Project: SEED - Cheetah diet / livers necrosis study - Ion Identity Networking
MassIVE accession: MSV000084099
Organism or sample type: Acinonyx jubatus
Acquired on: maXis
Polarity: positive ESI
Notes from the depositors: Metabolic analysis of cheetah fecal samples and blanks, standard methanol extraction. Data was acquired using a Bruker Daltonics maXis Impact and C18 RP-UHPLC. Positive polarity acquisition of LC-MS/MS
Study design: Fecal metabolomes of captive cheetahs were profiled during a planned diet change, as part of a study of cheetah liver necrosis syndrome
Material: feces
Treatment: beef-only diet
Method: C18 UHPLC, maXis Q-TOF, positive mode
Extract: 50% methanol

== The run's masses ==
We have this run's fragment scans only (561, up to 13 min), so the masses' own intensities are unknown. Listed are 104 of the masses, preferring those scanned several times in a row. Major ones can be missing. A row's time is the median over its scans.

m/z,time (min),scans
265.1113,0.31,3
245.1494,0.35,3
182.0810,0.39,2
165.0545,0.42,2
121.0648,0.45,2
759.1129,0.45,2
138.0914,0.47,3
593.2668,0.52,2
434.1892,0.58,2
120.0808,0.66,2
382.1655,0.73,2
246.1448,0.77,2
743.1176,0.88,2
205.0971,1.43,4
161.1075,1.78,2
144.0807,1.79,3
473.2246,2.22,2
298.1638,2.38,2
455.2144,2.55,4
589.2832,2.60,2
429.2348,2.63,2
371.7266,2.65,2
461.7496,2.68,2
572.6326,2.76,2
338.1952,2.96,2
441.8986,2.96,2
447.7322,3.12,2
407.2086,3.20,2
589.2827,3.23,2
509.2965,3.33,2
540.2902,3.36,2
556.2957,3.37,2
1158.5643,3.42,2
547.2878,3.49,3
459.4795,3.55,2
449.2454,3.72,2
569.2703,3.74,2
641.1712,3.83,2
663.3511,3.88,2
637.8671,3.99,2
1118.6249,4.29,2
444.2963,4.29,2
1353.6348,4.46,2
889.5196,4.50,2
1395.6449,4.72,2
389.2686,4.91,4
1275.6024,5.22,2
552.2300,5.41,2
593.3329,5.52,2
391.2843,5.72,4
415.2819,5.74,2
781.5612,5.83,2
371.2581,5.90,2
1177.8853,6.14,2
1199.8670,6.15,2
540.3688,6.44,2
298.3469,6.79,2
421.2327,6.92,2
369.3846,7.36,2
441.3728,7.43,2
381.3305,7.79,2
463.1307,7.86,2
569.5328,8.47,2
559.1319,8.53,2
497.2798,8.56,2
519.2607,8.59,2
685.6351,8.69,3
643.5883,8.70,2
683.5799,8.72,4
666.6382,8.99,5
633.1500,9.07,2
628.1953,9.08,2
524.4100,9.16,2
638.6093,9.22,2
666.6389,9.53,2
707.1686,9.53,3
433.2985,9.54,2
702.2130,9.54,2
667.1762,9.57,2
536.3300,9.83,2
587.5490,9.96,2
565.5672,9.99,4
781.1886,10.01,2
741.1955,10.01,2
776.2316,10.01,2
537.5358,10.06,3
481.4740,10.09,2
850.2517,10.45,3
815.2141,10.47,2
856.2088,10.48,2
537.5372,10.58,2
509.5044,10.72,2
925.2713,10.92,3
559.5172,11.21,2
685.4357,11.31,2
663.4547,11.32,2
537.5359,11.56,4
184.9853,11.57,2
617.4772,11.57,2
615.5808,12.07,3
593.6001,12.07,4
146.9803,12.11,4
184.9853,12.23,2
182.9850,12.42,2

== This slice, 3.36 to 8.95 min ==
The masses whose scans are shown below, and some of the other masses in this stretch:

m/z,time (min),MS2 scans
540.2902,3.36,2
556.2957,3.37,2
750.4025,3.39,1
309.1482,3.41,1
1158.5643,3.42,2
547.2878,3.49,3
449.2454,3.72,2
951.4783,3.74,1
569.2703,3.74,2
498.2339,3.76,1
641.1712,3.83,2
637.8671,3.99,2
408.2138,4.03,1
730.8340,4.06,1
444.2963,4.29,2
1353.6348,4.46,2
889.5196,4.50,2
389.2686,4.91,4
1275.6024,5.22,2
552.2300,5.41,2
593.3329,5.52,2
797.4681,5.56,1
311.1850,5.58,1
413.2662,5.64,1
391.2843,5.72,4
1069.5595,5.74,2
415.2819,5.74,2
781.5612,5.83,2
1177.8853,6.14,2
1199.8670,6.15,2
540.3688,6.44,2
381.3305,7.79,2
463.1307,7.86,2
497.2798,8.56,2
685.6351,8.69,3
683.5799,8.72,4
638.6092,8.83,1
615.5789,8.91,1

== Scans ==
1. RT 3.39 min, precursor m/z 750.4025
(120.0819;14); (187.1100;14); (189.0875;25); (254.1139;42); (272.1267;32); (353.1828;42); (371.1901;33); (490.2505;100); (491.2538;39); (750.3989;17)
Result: Unknown.

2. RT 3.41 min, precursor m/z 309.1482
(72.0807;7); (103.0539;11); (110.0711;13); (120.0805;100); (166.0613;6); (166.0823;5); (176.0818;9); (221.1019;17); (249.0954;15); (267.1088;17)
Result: Fragments with one fitting formula: 120.0805 C8H10N+, 110.0711 C5H8N3+, 103.0539 C8H7+, 72.0807 C4H10N+. Possible markers: 120.0805 (phenylalanine immonium).

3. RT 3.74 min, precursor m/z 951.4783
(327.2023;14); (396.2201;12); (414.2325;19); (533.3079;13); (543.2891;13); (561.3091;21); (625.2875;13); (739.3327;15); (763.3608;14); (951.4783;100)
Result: Best ion formula, uncertain: C42H67N10O15+.
Assigned peaks:
- 396.2201 = C13H30N7O7+
- 414.2325 = C17H36NO10+
- 951.4783 = C42H67N10O15+ precursor

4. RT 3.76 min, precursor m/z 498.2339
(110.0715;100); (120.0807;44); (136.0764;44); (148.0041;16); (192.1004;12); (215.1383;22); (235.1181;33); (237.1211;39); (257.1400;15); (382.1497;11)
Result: Fragments with one fitting formula: 120.0807 C8H10N+, 110.0715 C5H8N3+. Possible markers: 120.0807 (phenylalanine immonium), 110.0715 (histidine immonium).

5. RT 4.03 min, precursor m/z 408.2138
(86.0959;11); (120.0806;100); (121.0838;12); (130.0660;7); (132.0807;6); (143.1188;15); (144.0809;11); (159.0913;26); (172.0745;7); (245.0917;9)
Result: C20H30N3O6+; most likely C20H29N3O6 as [M+H]+. No structure assigned. Another ion of the same compound would help confirm this.
Assigned peaks:
- 86.0959 = C5H12N+
- 120.0806 = C8H10N+
- 130.0660 = C9H8N+
- 132.0807 = C9H10N+
- 143.1188 = C7H15N2O+
- 144.0809 = C10H10N+
- 159.0913 = C10H11N2+
- 245.0917 = C13H13N2O3+

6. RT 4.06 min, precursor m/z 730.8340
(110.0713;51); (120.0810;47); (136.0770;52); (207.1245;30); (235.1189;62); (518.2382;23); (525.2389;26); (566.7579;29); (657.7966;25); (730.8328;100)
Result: Fragments with one fitting formula: 120.0810 C8H10N+, 110.0713 C5H8N3+. Possible markers: 120.0810 (phenylalanine immonium), 110.0713 (histidine immonium).

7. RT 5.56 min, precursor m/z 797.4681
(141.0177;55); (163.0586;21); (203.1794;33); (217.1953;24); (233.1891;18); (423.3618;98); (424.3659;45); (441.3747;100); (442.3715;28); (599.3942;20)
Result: The ion is C42H69O14+. Class: Prenol lipids.
Assigned peaks:
- 141.0177 = C6H5O4+
- 203.1794 = C15H23+
- 217.1953 = C16H25+
- 233.1891 = C16H25O+
- 423.3618 = C30H47O+
- 599.3942 = C36H55O7+

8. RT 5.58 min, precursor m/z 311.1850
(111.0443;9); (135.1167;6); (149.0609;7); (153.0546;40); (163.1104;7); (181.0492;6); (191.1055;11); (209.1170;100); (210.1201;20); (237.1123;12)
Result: C17H27O5+; most likely C17H26O5 as [M+H]+. No structure assigned.
Assigned peaks:
- 111.0443 = C6H7O2+
- 135.1167 = C10H15+
- 153.0546 = C8H9O3+
- 181.0492 = C9H9O4+
- 209.1170 = C12H17O3+
- 237.1123 = C13H17O4+

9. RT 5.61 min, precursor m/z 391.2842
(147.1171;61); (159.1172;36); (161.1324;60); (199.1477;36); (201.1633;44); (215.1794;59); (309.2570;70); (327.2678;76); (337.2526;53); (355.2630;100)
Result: C24H38O4, seen as [M+H]+. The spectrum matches 12-Ketolithocholic acid, C1CC2(C)C(CCC3C2CC(=O)C2(C)C(C(C)CCC(=O)O)CCC32)CC1O (MSI level 2). Class: Lipids and lipid-like molecules > Steroids and steroid derivatives.
Assigned peaks:
- 147.1171 = C11H15+
- 159.1172 = C12H15+
- 161.1324 = C12H17+
- 199.1477 = C15H19+
- 201.1633 = C15H21+
- 215.1794 = C16H23+
- 309.2570 = C23H33+
- 327.2678 = C23H35O+
- 337.2526 = C24H33O+
- 355.2630 = C24H35O2+

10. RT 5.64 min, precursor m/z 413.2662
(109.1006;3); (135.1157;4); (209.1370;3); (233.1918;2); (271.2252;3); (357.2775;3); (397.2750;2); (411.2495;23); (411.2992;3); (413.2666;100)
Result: Appears at about the same time as scan 9, and together they fit one molecule, C24H38O4, as [M+H]+ there and [M+Na]+ here. So this ion is probably C24H38NaO4+.

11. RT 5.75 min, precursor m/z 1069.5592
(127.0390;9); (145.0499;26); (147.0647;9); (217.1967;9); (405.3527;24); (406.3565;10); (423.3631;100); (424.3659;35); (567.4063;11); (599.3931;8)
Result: Likely Soyasaponin bg, CC1=C(O)C(=O)CC(OC2CC(C)(C)CC3C4=CCC5C6(C)CCC(OC7OC(C(=O)O)C(O)C(O)C7OC7OC(CO)C(O)C(O)C7OC7OC(C)C(O)C(O)C7O)C(C)(CO)C6CCC5(C)C4(C)CCC23C)O1 or a close isomer (C54H84O21, [M+H]+).
Assigned peaks:
- 127.0390 = C6H7O3+
- 145.0499 = C6H9O4+
- 147.0647 = C6H11O4+
- 405.3527 = C30H45+
- 423.3631 = C30H47O+
- 599.3931 = C36H55O7+

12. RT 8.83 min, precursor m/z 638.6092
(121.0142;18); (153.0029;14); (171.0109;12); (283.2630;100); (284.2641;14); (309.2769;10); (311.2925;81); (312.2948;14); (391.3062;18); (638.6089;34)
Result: Best ion formula, uncertain: C40H80NO4+. A better scan would help confirm this.

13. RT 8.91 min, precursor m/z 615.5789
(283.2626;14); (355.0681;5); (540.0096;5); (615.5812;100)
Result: [M+Na]+ of C38H76N2O2; a weak lead is CCCCCCCCCCCCCCCCCC(=O)NCCNC(=O)CCCCCCCCCCCCCCCCC or something close to it. Class: Fatty Acyls. Another ion of the same compound would help confirm this.
Assigned peaks:
- 283.2626 = C18H35O2+
- 615.5812 = C38H76N2NaO2+ precursor

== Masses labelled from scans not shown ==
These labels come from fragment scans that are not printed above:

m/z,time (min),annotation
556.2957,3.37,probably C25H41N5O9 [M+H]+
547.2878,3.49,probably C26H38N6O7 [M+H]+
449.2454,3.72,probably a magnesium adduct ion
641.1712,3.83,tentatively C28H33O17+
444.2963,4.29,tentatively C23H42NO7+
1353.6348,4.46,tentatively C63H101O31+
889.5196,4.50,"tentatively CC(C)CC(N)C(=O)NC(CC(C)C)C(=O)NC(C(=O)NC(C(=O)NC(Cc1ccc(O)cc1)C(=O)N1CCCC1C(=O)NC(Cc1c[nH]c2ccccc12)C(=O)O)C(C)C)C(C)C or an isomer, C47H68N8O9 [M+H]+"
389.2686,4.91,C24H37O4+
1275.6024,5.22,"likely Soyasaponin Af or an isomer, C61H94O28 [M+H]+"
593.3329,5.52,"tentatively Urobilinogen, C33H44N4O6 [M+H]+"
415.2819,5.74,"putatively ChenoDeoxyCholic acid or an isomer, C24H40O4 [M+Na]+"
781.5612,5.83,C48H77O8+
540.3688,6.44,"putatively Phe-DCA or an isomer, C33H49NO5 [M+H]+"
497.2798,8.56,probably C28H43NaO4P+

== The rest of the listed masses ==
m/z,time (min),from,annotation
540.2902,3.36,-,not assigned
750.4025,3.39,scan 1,not assigned
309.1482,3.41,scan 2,not assigned
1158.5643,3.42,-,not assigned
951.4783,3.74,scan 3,tentatively C42H67N10O15+
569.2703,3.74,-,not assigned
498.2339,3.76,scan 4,not assigned
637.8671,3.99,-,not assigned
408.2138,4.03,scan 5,probably C20H29N3O6 [M+H]+
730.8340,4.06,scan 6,not assigned
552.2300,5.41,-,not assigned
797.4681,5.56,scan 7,C42H69O14+
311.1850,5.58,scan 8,probably C17H26O5 [M+H]+
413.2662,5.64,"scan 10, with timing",probably [M+Na]+ of the molecule that gives 391.2843 (putatively 12-Ketolithocholic acid)
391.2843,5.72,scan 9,"putatively 12-Ketolithocholic acid, C24H38O4 [M+H]+"
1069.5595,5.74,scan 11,"likely Soyasaponin bg or an isomer, C54H84O21 [M+H]+"
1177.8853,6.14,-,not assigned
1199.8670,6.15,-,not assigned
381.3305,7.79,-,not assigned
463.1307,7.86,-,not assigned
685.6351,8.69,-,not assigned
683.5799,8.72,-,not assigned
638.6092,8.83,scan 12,tentatively C40H80NO4+
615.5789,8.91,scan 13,"tentatively CCCCCCCCCCCCCCCCCC(=O)NCCNC(=O)CCCCCCCCCCCCCCCCC or an isomer, C38H76N2O2 [M+Na]+, usually a lab contaminant"

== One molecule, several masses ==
- At 5.72 min, 2 masses probably come from one molecule, putatively 12-Ketolithocholic acid (C24H38O4): 391.2843 [M+H]+ and 413.2662 [M+Na]+.